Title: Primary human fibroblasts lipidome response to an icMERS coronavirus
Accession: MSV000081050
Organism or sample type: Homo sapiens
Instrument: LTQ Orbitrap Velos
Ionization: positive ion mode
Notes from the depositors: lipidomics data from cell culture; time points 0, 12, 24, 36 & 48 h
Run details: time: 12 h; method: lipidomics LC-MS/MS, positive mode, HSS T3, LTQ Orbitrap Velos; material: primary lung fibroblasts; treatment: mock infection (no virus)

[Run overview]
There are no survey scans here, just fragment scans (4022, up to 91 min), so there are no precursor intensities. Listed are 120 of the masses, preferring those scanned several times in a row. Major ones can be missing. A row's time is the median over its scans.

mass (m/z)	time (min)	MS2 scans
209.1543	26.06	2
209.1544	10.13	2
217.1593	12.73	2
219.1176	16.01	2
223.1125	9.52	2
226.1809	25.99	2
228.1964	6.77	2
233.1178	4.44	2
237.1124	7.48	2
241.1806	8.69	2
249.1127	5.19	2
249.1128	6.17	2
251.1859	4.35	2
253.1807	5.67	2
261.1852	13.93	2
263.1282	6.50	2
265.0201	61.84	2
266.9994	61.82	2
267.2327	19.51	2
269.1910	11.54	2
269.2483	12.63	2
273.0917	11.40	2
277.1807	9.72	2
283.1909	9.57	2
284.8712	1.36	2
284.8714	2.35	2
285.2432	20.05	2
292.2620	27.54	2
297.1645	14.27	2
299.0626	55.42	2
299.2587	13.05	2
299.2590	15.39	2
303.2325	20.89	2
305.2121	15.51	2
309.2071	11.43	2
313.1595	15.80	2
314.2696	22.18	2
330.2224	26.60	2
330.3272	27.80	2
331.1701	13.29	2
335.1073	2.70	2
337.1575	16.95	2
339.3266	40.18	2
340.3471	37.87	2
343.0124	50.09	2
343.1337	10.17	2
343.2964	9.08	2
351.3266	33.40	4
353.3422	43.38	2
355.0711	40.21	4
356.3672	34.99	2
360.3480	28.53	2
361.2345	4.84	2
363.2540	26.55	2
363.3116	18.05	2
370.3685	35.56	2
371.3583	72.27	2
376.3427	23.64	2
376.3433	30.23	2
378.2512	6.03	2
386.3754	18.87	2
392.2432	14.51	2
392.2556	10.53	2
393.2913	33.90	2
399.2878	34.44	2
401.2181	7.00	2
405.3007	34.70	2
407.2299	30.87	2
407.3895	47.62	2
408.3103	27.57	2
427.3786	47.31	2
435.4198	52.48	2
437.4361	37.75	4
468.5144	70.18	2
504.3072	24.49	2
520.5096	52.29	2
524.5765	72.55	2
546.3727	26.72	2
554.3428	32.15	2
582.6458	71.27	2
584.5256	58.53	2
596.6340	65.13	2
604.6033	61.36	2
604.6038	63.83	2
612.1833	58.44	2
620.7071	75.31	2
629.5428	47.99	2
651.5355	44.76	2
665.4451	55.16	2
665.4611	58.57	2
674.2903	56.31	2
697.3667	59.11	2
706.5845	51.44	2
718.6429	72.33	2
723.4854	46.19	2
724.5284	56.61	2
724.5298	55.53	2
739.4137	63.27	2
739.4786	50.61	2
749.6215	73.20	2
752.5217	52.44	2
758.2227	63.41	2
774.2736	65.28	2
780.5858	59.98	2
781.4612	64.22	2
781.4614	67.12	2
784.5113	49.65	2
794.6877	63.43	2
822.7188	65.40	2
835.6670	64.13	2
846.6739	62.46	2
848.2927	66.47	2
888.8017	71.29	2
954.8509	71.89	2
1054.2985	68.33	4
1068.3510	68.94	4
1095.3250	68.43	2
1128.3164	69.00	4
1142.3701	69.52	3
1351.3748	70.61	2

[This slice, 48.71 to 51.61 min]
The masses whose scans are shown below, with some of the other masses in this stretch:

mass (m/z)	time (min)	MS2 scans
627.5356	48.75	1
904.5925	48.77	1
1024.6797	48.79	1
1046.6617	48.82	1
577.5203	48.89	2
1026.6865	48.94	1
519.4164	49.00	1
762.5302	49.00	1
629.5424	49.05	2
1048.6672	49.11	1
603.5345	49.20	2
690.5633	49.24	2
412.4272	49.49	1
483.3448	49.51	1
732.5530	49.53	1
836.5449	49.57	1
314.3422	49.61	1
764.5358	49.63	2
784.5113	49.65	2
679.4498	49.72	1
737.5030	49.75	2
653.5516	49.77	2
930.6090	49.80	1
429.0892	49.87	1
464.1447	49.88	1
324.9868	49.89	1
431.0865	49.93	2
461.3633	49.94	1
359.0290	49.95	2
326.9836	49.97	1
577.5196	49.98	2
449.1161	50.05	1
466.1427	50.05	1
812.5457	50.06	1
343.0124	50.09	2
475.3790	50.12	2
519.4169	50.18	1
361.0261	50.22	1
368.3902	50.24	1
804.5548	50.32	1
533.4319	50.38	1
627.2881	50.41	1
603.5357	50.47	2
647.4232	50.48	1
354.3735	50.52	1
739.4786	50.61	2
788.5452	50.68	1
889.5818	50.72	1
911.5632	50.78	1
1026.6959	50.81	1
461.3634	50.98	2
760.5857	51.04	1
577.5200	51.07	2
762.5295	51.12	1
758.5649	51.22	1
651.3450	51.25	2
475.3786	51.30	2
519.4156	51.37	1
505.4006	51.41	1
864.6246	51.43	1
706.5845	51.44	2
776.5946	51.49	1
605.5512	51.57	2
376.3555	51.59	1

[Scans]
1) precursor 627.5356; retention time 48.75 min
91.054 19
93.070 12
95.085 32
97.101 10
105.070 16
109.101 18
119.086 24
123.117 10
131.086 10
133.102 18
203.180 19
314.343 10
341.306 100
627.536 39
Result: Ion formula probably C41H71O4+.
Peak assignments:
  627.536 C41H71O4+ (precursor)
  341.306 C21H41O3+
  203.180 C15H23+
  133.102 C10H13+
  131.086 C10H11+
  123.117 C9H15+
  119.086 C9H11+
  109.101 C8H13+
  105.070 C8H9+
  97.101 C7H13+
  95.085 C7H11+
  93.070 C7H9+
  91.054 C7H7+

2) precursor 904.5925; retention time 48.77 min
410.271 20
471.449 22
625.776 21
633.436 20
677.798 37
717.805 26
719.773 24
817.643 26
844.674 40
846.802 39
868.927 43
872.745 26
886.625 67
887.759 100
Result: Ion formula probably C47H87NO13P+. Much of the strong signal is not assigned to this ion.

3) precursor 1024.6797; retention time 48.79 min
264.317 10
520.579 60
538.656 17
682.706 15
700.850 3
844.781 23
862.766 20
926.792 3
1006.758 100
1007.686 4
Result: Ion formula probably C52H98NO18+. This scan alone may not settle the call. Much of the strong signal is not assigned to this ion.

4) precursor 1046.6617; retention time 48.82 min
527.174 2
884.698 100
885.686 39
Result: Ion formula probably C52H97NNaO18+. Another ion of the same compound would help confirm this.

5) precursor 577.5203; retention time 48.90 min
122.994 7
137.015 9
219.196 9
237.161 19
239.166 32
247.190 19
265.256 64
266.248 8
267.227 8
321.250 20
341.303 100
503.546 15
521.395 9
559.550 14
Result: Composition C37H69O4+; not identified further. This scan alone may not settle the call.

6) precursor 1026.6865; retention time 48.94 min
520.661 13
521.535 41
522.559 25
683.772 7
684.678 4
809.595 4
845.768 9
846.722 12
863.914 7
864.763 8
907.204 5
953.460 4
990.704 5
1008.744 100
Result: Ion formula probably C52H98NO18+. The selected precursor is its M+2 isotope peak.

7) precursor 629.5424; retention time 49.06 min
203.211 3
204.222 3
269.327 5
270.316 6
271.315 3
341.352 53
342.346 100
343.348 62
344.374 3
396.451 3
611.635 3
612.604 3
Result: Ion formula probably C41H71O4+. The selected precursor is its M+2 isotope peak.

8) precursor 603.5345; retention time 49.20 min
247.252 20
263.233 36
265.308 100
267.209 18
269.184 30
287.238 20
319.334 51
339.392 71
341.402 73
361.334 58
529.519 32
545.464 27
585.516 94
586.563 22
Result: Ion formula probably C39H71O4+. This scan alone may not settle the call.

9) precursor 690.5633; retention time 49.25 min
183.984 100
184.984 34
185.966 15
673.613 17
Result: Reads as inorganic or metal-containing ion.

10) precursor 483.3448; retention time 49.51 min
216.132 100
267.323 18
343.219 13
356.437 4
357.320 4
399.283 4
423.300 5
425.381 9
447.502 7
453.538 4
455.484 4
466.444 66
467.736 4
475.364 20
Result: Ion formula probably C29H48NaO4+. Another ion of the same compound would help confirm this.

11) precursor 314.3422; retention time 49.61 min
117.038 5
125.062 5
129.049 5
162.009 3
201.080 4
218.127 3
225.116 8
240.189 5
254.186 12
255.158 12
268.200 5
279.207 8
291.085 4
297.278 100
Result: Ion formula probably C20H44NO+. Much of the strong signal is not assigned to this ion.

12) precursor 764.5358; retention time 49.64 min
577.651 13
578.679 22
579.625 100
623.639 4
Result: Ion formula probably C40H77NO10P+. The selected precursor is its M+2 isotope peak.

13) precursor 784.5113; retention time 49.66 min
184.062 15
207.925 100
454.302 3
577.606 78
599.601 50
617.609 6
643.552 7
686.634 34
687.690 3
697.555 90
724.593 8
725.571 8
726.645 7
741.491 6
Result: Ion formula probably C40H76NNaO10P+. Another ion of the same compound would help confirm this.

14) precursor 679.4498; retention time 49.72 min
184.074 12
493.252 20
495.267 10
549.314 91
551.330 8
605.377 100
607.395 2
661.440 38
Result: Neutral losses: H2O to 661.440. Candidate ion formulas, none certain: C32H63N4O11+ 0.13.

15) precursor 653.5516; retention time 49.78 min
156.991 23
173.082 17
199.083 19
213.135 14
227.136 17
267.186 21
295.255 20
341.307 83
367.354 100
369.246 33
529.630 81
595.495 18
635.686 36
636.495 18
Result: Composition C43H73O4+; not identified further. This scan alone may not settle the call. Much of the strong signal is not assigned to this ion.

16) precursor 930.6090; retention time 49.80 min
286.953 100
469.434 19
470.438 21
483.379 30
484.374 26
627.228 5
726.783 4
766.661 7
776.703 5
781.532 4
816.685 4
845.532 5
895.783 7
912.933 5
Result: Ion formula probably C49H89NO13P+. Another ion of the same compound would help confirm this. Much of the strong signal is not assigned to this ion.

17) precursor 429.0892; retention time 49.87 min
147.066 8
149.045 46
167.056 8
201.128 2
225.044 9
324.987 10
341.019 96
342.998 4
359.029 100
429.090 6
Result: Reads as siloxane background ion.

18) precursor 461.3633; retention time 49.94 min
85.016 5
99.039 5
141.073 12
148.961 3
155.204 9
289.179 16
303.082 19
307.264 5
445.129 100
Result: Composition C29H49O4+; not identified further. This scan alone may not settle the call. Much of the strong signal is not assigned to this ion.

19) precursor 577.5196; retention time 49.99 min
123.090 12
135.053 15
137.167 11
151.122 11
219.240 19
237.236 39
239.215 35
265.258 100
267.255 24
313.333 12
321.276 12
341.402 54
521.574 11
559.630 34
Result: Composition C37H69O4+; not identified further. This scan alone may not settle the call. Much of the strong signal is not assigned to this ion.

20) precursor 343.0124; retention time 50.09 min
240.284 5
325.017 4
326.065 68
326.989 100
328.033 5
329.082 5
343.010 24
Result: Reads as inorganic or metal-containing ion. This scan alone may not settle the call.

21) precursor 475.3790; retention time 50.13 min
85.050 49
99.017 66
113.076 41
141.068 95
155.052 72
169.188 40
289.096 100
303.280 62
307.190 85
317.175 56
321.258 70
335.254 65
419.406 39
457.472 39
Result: Ion formula probably C30H51O4+. This scan alone may not settle the call. Much of the strong signal is not assigned to this ion.

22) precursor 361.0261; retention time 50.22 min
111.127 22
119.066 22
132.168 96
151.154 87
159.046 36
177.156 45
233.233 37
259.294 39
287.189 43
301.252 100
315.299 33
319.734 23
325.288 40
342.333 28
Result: Not annotated.

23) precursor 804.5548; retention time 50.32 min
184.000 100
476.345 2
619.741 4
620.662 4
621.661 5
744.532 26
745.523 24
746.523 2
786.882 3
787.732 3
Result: Ion formula probably C46H79NO8P+. This scan alone may not settle the call.

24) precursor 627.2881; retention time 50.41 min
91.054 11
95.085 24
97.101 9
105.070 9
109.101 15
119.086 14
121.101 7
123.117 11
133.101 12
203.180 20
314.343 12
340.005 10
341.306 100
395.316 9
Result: By mass alone: 133.101 C10H13+, 123.117 C9H15+, 121.101 C9H13+, 119.086 C9H11+, 109.101 C8H13+, 105.070 C8H9+, 97.101 C7H13+, 95.085 C7H11+, 91.054 C7H7+. Candidate ion formulas, none certain: C28H43N4O12+ 0.10.

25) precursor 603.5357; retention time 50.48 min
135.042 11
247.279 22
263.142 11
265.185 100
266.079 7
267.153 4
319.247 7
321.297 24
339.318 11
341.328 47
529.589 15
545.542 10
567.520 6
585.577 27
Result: Composition C39H71O4+; not identified further. This scan alone may not settle the call. Much of the strong signal is not assigned to this ion.

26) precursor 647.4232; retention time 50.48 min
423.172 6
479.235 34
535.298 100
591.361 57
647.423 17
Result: Neutral losses: C4H8 to 591.361. Candidate ion formulas, none certain: C30H63O14+ 0.62. Top candidate: [M+H]+ of C30H62O14. Under C30H63O14+: fragment formulas: 591.361 C26H55O14+, 535.298 C22H47O14+, 479.235 C18H39O14+, 423.172 C14H31O14+.

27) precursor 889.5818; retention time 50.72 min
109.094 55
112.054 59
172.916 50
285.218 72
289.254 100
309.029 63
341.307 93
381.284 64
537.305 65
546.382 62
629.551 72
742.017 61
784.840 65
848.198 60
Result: C47H86O13P+; most likely C47H85O13P as [M+H]+. No structure assigned.

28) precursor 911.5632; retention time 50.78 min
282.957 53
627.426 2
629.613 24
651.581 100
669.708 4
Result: Comes out with scan 27, and together they fit one molecule, C47H85O13P, as [M+H]+ there and [M+Na]+ here. That would make the ion C47H85NaO13P+.
Peak assignments:
  651.581 C39H81NaO3P+

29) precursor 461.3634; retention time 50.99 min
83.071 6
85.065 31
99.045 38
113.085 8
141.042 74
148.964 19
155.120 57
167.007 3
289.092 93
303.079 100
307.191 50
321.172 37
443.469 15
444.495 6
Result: Ion formula probably C29H49O4+. This scan alone may not settle the call. Much of the strong signal is not assigned to this ion.

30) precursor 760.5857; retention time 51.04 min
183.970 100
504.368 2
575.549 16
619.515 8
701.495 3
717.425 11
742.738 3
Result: Ion formula probably C42H83NO8P+. This scan alone may not settle the call. Much of the strong signal is not assigned to this ion.

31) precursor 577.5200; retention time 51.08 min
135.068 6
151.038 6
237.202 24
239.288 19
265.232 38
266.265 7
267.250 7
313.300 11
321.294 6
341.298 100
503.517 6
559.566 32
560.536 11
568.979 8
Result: Composition C37H69O4+; not identified further. This scan alone may not settle the call. Much of the strong signal is not assigned to this ion.

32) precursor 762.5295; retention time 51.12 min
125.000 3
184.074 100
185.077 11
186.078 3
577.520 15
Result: C40H77NO10P+; most likely C40H76NO10P as [M+H]+. No structure assigned. Likely class: Glycerophospholipids.
Peak assignments:
  577.520 C37H69O4+
  184.074 C5H15NO4P+

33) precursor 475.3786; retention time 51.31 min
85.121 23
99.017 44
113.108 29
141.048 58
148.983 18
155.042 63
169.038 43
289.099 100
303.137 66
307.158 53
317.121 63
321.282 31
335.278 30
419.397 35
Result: Composition C30H51O4+; not identified further. This scan alone may not settle the call. Much of the strong signal is not assigned to this ion.

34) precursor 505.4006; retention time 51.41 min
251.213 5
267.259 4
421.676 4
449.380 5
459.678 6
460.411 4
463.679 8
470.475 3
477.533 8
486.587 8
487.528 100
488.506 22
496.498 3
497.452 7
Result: Ion formula probably C30H53N2O4+. This scan alone may not settle the call. Much of the strong signal is not assigned to this ion.

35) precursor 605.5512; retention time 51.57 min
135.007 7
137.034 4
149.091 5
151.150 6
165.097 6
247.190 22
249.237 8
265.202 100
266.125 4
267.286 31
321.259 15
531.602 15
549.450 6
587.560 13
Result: Composition C39H73O4+; not identified further. This scan alone may not settle the call.

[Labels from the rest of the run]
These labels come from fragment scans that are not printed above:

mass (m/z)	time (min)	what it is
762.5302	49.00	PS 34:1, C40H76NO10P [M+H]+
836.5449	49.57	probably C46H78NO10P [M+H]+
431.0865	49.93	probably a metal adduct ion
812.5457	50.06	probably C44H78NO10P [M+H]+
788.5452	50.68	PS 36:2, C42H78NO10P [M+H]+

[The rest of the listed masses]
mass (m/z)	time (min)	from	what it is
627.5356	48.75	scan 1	tentatively C41H71O4+
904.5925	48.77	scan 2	tentatively C47H87NO13P+ (the spectrum may be mixed)
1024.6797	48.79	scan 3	tentatively C52H98NO18+ (the spectrum may be mixed)
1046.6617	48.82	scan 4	tentatively C52H97NNaO18+
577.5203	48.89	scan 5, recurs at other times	probably C37H69O4+ (perhaps background, or a peak's tail)
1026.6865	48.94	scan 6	perhaps an isotope peak of C52H98NO18+
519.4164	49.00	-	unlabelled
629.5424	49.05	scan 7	perhaps an isotope peak of C41H71O4+
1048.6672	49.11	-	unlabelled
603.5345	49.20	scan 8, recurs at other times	tentatively C39H71O4+ (perhaps background, or a peak's tail)
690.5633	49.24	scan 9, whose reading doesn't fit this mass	unlabelled
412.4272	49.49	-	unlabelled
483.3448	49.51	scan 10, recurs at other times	tentatively C29H48NaO4+ (perhaps background, or a peak's tail)
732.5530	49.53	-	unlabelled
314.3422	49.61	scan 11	tentatively C20H44NO+ (the spectrum may be mixed)
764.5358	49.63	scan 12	perhaps an isotope peak of C40H77NO10P+
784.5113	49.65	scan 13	tentatively C40H76NNaO10P+
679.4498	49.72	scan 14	unlabelled
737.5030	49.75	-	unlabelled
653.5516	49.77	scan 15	probably C43H73O4+ (the spectrum may be mixed)
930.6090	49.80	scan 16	tentatively C49H89NO13P+ (the spectrum may be mixed)
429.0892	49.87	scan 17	probably a siloxane background ion
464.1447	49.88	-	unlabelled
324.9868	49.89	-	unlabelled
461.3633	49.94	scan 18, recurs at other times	probably C29H49O4+ (the spectrum may be mixed) (perhaps background, or a peak's tail)
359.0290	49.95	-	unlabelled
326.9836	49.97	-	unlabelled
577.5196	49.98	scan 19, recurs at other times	probably C37H69O4+ (the spectrum may be mixed) (perhaps background, or a peak's tail)
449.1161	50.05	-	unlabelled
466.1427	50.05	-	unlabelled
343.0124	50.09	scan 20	probably an inorganic or metal-containing ion
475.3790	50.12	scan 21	tentatively C30H51O4+ (the spectrum may be mixed)
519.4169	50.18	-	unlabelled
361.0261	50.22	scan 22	unlabelled
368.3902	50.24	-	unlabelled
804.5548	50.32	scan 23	tentatively C46H79NO8P+
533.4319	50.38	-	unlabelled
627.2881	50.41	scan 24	unlabelled
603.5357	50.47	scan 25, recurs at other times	probably C39H71O4+ (the spectrum may be mixed) (perhaps background, or a peak's tail)
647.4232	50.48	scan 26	unlabelled
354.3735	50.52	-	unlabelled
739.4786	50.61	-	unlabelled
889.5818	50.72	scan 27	probably C47H85O13P [M+H]+
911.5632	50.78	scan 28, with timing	probably [M+Na]+ of the molecule that gives 889.5818 (C47H85O13P)
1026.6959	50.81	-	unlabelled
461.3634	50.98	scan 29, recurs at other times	tentatively C29H49O4+ (the spectrum may be mixed) (perhaps background, or a peak's tail)
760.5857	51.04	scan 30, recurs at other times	tentatively C42H83NO8P+ (the spectrum may be mixed) (perhaps background, or a peak's tail)
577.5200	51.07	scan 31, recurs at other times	probably C37H69O4+ (the spectrum may be mixed) (perhaps background, or a peak's tail)
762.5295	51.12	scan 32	probably C40H76NO10P [M+H]+
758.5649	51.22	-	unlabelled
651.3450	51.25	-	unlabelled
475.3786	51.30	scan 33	probably C30H51O4+ (the spectrum may be mixed)
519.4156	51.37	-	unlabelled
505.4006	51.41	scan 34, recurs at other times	tentatively C30H53N2O4+ (the spectrum may be mixed) (perhaps background, or a peak's tail)
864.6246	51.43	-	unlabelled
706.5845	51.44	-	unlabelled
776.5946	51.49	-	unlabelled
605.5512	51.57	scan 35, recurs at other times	probably C39H73O4+ (perhaps background, or a peak's tail)
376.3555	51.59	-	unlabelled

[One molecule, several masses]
- At 50.72 min, 2 masses probably come from one molecule, C47H85O13P: 889.5818 [M+H]+ and 911.5632 [M+Na]+.